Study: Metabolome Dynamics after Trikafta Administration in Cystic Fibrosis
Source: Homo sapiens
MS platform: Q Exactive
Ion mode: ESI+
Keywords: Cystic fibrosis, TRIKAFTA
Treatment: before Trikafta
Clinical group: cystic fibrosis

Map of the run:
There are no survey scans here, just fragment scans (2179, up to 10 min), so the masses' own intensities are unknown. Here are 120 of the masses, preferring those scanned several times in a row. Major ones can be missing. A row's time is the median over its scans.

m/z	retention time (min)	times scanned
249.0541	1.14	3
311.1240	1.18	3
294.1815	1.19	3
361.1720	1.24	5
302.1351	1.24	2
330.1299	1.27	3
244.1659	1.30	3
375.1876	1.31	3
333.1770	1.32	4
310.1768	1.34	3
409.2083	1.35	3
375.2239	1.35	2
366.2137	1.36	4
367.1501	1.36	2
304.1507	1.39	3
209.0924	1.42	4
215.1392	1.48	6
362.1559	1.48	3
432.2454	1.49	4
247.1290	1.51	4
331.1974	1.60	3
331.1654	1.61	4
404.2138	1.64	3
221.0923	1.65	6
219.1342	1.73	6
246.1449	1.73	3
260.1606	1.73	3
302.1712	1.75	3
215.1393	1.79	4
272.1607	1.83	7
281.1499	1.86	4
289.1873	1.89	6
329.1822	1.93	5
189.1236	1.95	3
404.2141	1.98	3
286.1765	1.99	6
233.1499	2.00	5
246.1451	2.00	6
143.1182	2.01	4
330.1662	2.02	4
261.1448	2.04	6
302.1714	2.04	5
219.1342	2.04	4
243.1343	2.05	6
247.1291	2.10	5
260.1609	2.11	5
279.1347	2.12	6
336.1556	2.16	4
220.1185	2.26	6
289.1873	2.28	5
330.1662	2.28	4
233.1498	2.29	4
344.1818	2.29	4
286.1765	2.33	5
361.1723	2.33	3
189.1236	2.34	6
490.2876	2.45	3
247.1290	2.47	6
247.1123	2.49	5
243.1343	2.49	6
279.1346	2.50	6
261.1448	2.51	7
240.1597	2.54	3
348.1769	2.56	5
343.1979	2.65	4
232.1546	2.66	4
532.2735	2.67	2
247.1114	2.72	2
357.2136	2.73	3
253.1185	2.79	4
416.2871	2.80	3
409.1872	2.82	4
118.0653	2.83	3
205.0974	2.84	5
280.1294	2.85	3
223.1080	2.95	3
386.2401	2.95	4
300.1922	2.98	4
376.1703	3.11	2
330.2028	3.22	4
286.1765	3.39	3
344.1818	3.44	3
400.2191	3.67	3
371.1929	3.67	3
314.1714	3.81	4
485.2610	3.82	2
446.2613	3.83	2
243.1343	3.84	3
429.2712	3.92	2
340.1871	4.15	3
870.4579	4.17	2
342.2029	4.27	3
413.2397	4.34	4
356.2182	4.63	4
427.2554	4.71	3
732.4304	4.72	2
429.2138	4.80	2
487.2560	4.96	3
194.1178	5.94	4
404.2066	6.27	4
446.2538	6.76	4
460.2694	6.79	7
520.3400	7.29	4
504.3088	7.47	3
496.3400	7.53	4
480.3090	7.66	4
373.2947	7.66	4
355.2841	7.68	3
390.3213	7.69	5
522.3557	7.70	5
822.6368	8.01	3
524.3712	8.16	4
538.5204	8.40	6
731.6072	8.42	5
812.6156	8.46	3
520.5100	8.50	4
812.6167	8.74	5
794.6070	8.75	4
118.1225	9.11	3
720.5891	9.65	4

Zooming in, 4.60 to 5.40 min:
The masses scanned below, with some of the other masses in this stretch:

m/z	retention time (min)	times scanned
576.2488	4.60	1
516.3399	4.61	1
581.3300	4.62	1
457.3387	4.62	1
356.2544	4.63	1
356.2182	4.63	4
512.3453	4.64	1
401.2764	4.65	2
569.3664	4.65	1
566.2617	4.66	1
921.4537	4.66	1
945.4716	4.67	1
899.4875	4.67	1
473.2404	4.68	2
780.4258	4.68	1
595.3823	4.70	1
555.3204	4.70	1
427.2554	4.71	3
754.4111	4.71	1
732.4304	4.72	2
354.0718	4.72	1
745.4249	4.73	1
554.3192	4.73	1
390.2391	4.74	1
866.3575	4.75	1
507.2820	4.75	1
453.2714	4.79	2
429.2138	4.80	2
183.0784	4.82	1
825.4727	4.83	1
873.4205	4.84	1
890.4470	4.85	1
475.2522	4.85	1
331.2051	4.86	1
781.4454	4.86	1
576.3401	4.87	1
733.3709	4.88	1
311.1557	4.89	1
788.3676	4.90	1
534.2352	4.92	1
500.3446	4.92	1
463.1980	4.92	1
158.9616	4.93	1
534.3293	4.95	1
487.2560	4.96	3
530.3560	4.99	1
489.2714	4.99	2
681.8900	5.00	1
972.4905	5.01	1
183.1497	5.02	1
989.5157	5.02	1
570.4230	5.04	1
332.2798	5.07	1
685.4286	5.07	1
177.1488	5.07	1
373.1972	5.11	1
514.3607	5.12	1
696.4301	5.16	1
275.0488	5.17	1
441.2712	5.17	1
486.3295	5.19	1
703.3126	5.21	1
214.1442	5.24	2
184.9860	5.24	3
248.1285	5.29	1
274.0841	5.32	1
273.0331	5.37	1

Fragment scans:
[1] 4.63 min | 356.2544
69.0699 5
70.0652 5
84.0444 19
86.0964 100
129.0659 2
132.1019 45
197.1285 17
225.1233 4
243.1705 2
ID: Best ion formula, uncertain: C18H34N3O4+. (p = 0.53).
Peak assignments:
  225.1233 C11H17N2O3+
  197.1285 C10H17N2O2+
  132.1019 C6H14NO2+
  86.0964 C5H12N+
  84.0444 C4H6NO+
  70.0652 C4H8N+
  69.0699 C5H9+

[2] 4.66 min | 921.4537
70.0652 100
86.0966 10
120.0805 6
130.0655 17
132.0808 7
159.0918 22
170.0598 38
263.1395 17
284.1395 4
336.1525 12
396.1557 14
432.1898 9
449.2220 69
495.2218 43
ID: Low-mass fragments fit 159.0918 C10H11N2+, 132.0808 C9H10N+, 130.0655 C9H8N+, 120.0805 C8H10N+, 86.0966 C5H12N+, 70.0652 C4H8N+.

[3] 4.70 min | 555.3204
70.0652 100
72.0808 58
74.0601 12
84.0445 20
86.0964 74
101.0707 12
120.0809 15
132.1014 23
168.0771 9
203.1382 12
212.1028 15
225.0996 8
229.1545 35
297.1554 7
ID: Best ion formula, uncertain: C30H43N4O6+. This ion alone may not settle the call. (p = 0.51).
Peak assignments:
  297.1554 C13H21N4O4+
  229.1545 C11H21N2O3+
  212.1028 C9H14N3O3+
  203.1382 C9H19N2O3+
  168.0771 C7H10N3O2+
  132.1014 C6H14NO2+
  120.0809 C8H10N+
  101.0707 C4H9N2O+
  86.0964 C5H12N+
  84.0445 C4H6NO+
  74.0601 C3H8NO+
  72.0808 C4H10N+
  70.0652 C4H8N+

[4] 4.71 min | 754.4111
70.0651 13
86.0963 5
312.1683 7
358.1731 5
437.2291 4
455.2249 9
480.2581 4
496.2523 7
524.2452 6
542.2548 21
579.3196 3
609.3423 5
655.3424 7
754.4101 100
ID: Ion C36H57N7NaO9+, likely [M+Na]+ of C36H57N7O9; structure open. This ion alone may not settle the call. (p = 0.88).
Peak assignments:
  754.4101 precursor
  312.1683 C16H23N3NaO2+
  86.0963 C5H12N+
  70.0651 C4H8N+

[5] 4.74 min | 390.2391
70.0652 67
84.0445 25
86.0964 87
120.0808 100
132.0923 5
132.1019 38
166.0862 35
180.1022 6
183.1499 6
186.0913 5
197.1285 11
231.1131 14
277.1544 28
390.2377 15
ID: Ion C21H32N3O4+, likely [M+H]+ of C21H31N3O4; structure open. (p = 0.83).
Peak assignments:
  390.2377 precursor
  277.1544 C15H21N2O3+
  231.1131 C13H15N2O2+
  197.1285 C10H17N2O2+
  186.0913 C12H12NO+
  183.1499 C10H19N2O+
  180.1022 C10H14NO2+
  166.0862 C9H12NO2+
  132.1019 C6H14NO2+
  120.0808 C8H10N+
  86.0964 C5H12N+
  84.0445 C4H6NO+
  70.0652 C4H8N+

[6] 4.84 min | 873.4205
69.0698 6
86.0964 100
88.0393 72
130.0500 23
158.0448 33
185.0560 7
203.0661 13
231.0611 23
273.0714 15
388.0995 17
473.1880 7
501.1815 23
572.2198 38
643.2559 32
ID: Low-mass fragments fit 158.0448 C6H8NO4+, 130.0500 C5H8NO3+, 88.0393 C3H6NO2+, 86.0964 C5H12N+, 69.0698 C5H9+.

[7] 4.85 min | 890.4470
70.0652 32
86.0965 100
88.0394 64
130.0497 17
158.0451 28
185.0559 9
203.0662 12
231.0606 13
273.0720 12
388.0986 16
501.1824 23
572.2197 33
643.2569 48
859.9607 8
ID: Best ion formula, uncertain: C37H64N9O16+. (p = 0.69).
Peak assignments:
  643.2569 C26H39N6O13+
  231.0606 C8H11N2O6+
  203.0662 C7H11N2O5+
  185.0559 C7H9N2O4+
  158.0451 C6H8NO4+
  130.0497 C5H8NO3+
  88.0394 C3H6NO2+
  86.0965 C5H12N+
  70.0652 C4H8N+

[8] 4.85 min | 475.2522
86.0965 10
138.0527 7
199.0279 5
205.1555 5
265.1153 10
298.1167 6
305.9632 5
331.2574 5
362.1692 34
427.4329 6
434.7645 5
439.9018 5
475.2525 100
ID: Ion C22H36N4NaO6+, likely [M+Na]+ of C22H36N4O6; structure open. (p = 0.74).
Peak assignments:
  475.2525 precursor
  362.1692 C16H25N3NaO5+
  298.1167 C14H17N3NaO3+
  138.0527 C5H9NNaO2+
  86.0965 C5H12N+

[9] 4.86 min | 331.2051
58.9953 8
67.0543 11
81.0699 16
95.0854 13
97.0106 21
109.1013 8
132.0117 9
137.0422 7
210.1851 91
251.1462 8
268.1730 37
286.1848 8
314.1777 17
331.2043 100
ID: Ion C16H31N2O3S+, likely [M+H]+ of C16H30N2O3S; structure open. (p = 0.81).
Peak assignments:
  331.2043 precursor
  314.1777 C16H28NO3S+ (loss of NH3)
  286.1848 C15H28NO2S+ (loss of CH3NO)
  268.1730 C15H26NOS+ (loss of CH5NO2)
  251.1462 C15H23OS+
  210.1851 C13H24NO+
  137.0422 C8H9S+
  132.0117 C4H6NO2S+
  109.1013 C8H13+
  97.0106 C5H5S+
  95.0854 C7H11+
  81.0699 C6H9+
  67.0543 C5H7+
  58.9953 C2H3S+

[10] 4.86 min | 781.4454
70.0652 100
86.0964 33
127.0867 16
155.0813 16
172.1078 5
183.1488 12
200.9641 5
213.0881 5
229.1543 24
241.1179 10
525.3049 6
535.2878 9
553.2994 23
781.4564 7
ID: Ion C36H61N8O11+, likely [M+H]+ of C36H60N8O11; structure open. (p = 0.81).
Peak assignments:
  241.1179 C11H17N2O4+
  229.1543 C11H21N2O3+
  213.0881 C10H9N6+
  183.1488 C10H19N2O+
  172.1078 C7H14N3O2+
  155.0813 C7H11N2O2+
  127.0867 C6H11N2O+
  86.0964 C5H12N+
  70.0652 C4H8N+

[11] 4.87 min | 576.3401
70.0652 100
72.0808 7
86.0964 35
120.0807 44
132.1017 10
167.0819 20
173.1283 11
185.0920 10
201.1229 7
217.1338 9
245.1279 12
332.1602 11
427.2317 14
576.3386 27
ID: Tentatively CCC(C)C(NC(=O)C(CO)NC(=O)C1CCCN1C(=O)C(CC(C)C)NC(=O)C(N)Cc1ccccc1)C(=O)O or a related isomer (C29H45N5O7, [M+H]+). (p = 0.53). Likely class: Polypeptides.
Peak assignments:
  576.3386 precursor
  427.2317 C20H33N3O7+•
  332.1602 C17H22N3O4+
  245.1279 C14H17N2O2+
  217.1338 C13H17N2O+
  201.1229 C9H17N2O3+
  185.0920 C8H13N2O3+
  173.1283 C8H17N2O2+
  167.0819 C8H11N2O2+
  132.1017 C6H14NO2+
  120.0807 C8H10N+
  86.0964 C5H12N+
  72.0808 C4H10N+
  70.0652 C4H8N+

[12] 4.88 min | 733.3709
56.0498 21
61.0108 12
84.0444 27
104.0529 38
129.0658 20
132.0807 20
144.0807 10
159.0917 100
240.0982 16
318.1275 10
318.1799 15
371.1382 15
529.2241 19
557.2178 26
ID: Best ion formula, uncertain: C34H53N8O8S+. (p = 0.75).
Peak assignments:
  557.2178 C26H33N6O6S+
  240.0982 C10H14N3O4+
  159.0917 C10H11N2+
  144.0807 C10H10N+
  132.0807 C9H10N+
  129.0658 C5H9N2O2+
  104.0529 C4H10NS+
  84.0444 C4H6NO+
  61.0108 C2H5S+
  56.0498 C3H6N+

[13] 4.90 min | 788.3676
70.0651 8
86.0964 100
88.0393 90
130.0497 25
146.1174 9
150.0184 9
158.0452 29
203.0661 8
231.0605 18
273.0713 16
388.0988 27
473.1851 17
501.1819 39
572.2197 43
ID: Best ion formula, uncertain: C33H54N7O15+. (p = 0.66).
Peak assignments:
  572.2197 C23H34N5O12+
  273.0713 C10H13N2O7+
  231.0605 C8H11N2O6+
  203.0661 C7H11N2O5+
  150.0184 C7H4NO3+
  146.1174 C7H16NO2+
  130.0497 C5H8NO3+
  88.0393 C3H6NO2+
  86.0964 C5H12N+
  70.0651 C4H8N+

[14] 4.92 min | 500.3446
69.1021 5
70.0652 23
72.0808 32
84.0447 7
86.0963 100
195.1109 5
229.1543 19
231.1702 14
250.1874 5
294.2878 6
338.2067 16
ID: Best ion formula, uncertain: C24H46N5O6+. This ion alone may not settle the call. (p = 0.71).
Peak assignments:
  338.2067 C17H28N3O4+
  250.1874 C9H24N5O3+
  231.1702 C11H23N2O3+
  229.1543 C11H21N2O3+
  86.0963 C5H12N+
  84.0447 C4H6NO+
  72.0808 C4H10N+
  70.0652 C4H8N+

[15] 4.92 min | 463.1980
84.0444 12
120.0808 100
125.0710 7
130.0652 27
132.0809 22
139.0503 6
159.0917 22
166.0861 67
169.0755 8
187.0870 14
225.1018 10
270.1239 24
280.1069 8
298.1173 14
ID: Tentatively O=C1CCC(C(=O)NC(Cc2c[nH]c3ccccc23)C(=O)NC(Cc2ccccc2)C(=O)O)N1 or a related isomer (C25H26N4O5, [M+H]+). (p = 0.54). Likely class: Carboxylic acids and derivatives.
Peak assignments:
  280.1069 C16H14N3O2+
  270.1239 C15H16N3O2+
  225.1018 C14H13N2O+
  187.0870 C11H11N2O+
  169.0755 C11H9N2+
  166.0861 C9H12NO2+
  159.0917 C10H11N2+
  139.0503 C6H7N2O2+
  132.0809 C9H10N+
  130.0652 C9H8N+
  125.0710 C6H9N2O+
  120.0808 C8H10N+
  84.0444 C4H6NO+

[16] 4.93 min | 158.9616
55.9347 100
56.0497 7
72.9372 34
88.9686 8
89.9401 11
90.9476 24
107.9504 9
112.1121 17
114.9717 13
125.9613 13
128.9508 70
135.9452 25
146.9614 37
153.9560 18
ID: Likely salt cluster ion. (p = 0.80)

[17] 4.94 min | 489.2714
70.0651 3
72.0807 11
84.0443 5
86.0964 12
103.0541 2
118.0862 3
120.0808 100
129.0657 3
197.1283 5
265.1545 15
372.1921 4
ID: Ion C25H37N4O6+, likely [M+H]+ of C25H36N4O6; structure open. (p = 0.88). Likely class: Polypeptides.
Possible structures for C25H36N4O6 [M+H]+ (probability):
  CCC(C)C(NC(=O)C1CCC(=O)N1)C(=O)NC(Cc1ccccc1)C(=O)NC(C(=O)O)C(C)C (in silico), p=0.10
  CC(C)CC(NC(=O)C1CCC(=O)N1)C(=O)NC(Cc1ccccc1)C(=O)NC(C(=O)O)C(C)C (in silico), p=0.06
  other, p=0.84
Peak assignments:
  372.1921 C20H26N3O4+
  265.1545 C14H21N2O3+
  197.1283 C10H17N2O2+
  120.0808 C8H10N+
  86.0964 C5H12N+
  84.0443 C4H6NO+
  72.0807 C4H10N+

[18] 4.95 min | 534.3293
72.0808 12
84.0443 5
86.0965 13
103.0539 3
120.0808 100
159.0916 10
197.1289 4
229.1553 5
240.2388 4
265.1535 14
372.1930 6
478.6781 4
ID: Ion C27H44N5O6+, likely [M+H]+ of C27H43N5O6; structure open. (p = 0.72).
Peak assignments:
  265.1535 C12H19N5O2+•
  229.1553 C11H21N2O3+
  197.1289 C10H17N2O2+
  159.0916 C10H11N2+
  120.0808 C8H10N+
  86.0965 C5H12N+
  84.0443 C4H6NO+
  72.0808 C4H10N+

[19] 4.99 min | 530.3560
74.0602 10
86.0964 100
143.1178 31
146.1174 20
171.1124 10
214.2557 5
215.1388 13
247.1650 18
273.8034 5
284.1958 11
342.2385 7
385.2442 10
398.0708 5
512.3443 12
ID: Best ion formula, uncertain: C25H48N5O7+. (p = 0.85).
Peak assignments:
  512.3443 C25H46N5O6+ (loss of H2O)
  385.2442 C18H33N4O5+
  342.2385 C17H32N3O4+
  284.1958 C14H26N3O3+
  247.1650 C11H23N2O4+
  215.1388 C10H19N2O3+
  171.1124 C8H15N2O2+
  146.1174 C7H16NO2+
  143.1178 C7H15N2O+
  86.0964 C5H12N+
  74.0602 C3H8NO+

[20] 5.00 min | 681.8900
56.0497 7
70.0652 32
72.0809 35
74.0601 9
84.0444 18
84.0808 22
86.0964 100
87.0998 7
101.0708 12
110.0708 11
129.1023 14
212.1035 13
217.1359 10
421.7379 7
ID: Low-mass fragments fit 129.1023 C6H13N2O+, 110.0708 C5H8N3+, 101.0708 C4H9N2O+, 86.0964 C5H12N+, 84.0808 C5H10N+, 84.0444 C4H6NO+, 74.0601 C3H8NO+, 72.0809 C4H10N+, 70.0652 C4H8N+, 56.0497 C3H6N+.

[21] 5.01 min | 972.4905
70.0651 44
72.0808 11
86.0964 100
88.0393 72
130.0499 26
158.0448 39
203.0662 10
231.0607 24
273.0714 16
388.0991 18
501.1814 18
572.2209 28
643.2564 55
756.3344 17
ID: Low-mass fragments fit 158.0448 C6H8NO4+, 130.0499 C5H8NO3+, 88.0393 C3H6NO2+, 86.0964 C5H12N+, 72.0808 C4H10N+, 70.0651 C4H8N+.

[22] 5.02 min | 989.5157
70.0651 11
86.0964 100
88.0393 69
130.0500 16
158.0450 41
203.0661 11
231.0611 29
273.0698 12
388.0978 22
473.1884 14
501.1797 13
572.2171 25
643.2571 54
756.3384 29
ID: Low-mass fragments fit 158.0450 C6H8NO4+, 130.0500 C5H8NO3+, 88.0393 C3H6NO2+, 86.0964 C5H12N+, 70.0651 C4H8N+.

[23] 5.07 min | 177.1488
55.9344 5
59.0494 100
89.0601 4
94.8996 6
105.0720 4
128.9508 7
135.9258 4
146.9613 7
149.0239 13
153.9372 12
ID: Best ion formula, uncertain: C9H21O3+. (p = 0.53).
Peak assignments:
  89.0601 C4H9O2+ (loss of C5H12O)
  59.0494 C3H7O+

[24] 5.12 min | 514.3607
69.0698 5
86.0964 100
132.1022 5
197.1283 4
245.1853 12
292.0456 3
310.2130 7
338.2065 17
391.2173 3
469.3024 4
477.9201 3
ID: Low-mass fragments fit 86.0964 C5H12N+, 69.0698 C5H9+.

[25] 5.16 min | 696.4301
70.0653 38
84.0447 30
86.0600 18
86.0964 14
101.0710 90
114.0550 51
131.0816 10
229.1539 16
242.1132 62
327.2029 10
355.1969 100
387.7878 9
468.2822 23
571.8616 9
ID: Best ion formula, uncertain: C33H58N7O9+. (p = 0.69).
Peak assignments:
  468.2822 C22H38N5O6+
  327.2029 C15H27N4O4+
  242.1132 C10H16N3O4+
  229.1539 C11H21N2O3+
  131.0816 C5H11N2O2+
  114.0550 C5H8NO2+
  101.0710 C4H9N2O+
  86.0964 C5H12N+
  86.0600 C4H8NO+
  84.0447 C4H6NO+
  70.0653 C4H8N+

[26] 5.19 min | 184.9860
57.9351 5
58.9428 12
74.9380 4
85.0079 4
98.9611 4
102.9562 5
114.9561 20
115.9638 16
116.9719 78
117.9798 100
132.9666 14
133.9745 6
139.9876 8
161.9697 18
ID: Likely inorganic or metal-containing ion. (p = 0.80)

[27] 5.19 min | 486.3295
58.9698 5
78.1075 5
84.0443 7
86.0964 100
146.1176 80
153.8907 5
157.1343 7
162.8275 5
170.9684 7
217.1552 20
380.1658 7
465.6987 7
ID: Low-mass fragments fit 146.1176 C7H16NO2+, 86.0964 C5H12N+, 84.0443 C4H6NO+.

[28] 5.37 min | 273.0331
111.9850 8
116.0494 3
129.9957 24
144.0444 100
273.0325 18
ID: [M+H]+ of C13H8N2O3S, probably Indolokine A5, O=C(O)c1csc(C(=O)c2c[nH]c3ccccc23)n1. (p = 0.74). Likely class: Indoles and derivatives.
Possible structures for C13H8N2O3S [M+H]+ (probability):
  Indolokine A5, O=C(O)c1csc(C(=O)c2c[nH]c3ccccc23)n1, p=0.74
  1H-indole-3-carbonyl 1,3-thiazole-4-carboxylate, O=C(OC(=O)c1c[nH]c2ccccc12)c1cscn1, p=0.03
  other, p=0.23
Peak assignments:
  273.0325 precursor
  144.0444 C9H6NO+ from *C(=O)c1c[nH]c2ccccc12
  129.9957 C4H4NO2S+ from *c1nc(C(=O)O)cs1
  111.9850 C4H2NOS+

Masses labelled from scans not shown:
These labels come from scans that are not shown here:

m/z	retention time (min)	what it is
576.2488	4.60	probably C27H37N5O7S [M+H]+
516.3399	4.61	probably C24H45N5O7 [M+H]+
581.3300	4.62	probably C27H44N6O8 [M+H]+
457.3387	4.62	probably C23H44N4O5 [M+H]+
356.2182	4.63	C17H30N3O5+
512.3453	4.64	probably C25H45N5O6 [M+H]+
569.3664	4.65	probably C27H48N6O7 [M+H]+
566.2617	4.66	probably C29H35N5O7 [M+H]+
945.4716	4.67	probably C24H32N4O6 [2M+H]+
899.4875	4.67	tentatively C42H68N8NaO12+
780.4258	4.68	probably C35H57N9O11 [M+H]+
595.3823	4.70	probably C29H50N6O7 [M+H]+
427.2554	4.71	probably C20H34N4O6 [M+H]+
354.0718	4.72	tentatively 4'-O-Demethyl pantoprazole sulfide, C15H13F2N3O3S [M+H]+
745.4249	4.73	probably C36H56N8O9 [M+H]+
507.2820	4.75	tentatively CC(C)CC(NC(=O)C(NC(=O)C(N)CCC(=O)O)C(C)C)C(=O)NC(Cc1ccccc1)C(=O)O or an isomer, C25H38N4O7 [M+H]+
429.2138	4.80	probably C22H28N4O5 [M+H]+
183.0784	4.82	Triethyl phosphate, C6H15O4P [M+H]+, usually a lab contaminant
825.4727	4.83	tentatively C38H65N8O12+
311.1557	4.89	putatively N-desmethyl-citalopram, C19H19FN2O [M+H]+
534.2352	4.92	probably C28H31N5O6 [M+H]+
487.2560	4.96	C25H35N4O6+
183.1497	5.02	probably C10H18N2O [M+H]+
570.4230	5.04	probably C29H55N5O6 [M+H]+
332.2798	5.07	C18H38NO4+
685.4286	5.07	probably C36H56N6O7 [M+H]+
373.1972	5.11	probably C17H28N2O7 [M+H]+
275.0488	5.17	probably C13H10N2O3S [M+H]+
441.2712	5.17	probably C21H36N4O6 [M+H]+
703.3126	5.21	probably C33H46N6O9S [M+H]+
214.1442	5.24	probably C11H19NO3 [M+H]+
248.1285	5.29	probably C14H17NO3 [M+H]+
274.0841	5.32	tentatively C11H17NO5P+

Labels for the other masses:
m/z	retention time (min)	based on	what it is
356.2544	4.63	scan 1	tentatively C18H34N3O4+
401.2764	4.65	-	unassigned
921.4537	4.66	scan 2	unassigned
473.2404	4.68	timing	probably [M+H]+ of the molecule that gives 945.4716 (C24H32N4O6)
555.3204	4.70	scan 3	tentatively C30H43N4O6+
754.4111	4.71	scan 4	probably C36H57N7O9 [M+Na]+
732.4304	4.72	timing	probably [M+H]+ of the molecule that gives 754.4111 (C36H57N7O9)
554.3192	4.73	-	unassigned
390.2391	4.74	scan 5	probably C21H31N3O4 [M+H]+
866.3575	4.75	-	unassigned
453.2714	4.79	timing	probably [M+H]+ of the molecule that gives 475.2522 (C22H36N4O6)
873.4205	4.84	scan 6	unassigned
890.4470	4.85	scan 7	tentatively C37H64N9O16+
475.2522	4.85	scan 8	probably C22H36N4O6 [M+Na]+
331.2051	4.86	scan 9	probably C16H30N2O3S [M+H]+
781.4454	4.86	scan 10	probably C36H60N8O11 [M+H]+
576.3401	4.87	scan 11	tentatively CCC(C)C(NC(=O)C(CO)NC(=O)C1CCCN1C(=O)C(CC(C)C)NC(=O)C(N)Cc1ccccc1)C(=O)O or an isomer, C29H45N5O7 [M+H]+
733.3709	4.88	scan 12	tentatively C34H53N8O8S+
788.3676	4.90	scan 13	tentatively C33H54N7O15+
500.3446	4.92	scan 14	tentatively C24H46N5O6+
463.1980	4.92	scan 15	tentatively O=C1CCC(C(=O)NC(Cc2c[nH]c3ccccc23)C(=O)NC(Cc2ccccc2)C(=O)O)N1 or an isomer, C25H26N4O5 [M+H]+
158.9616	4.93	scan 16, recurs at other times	probably a salt cluster ion (perhaps background, or a peak's tail)
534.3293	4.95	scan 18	probably C27H43N5O6 [M+H]+
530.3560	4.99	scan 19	tentatively C25H48N5O7+
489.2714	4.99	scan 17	probably C25H36N4O6 [M+H]+
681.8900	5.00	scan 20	unassigned
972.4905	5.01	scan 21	unassigned
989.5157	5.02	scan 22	unassigned
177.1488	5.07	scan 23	tentatively C9H21O3+
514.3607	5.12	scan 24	unassigned
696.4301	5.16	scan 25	tentatively C33H58N7O9+
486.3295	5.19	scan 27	unassigned
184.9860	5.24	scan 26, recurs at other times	probably an inorganic or metal-containing ion (perhaps background, or a peak's tail)
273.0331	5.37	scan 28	likely Indolokine A5, C13H8N2O3S [M+H]+

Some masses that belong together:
- At 4.67 min, 2 masses probably come from one molecule, C24H32N4O6: 945.4716 [2M+H]+ and 473.2404 [M+H]+.
- At 4.71 min, 2 masses probably come from one molecule, C36H57N7O9: 754.4111 [M+Na]+ and 732.4304 [M+H]+.
- At 4.85 min, 2 masses probably come from one molecule, C22H36N4O6: 475.2522 [M+Na]+ and 453.2714 [M+H]+.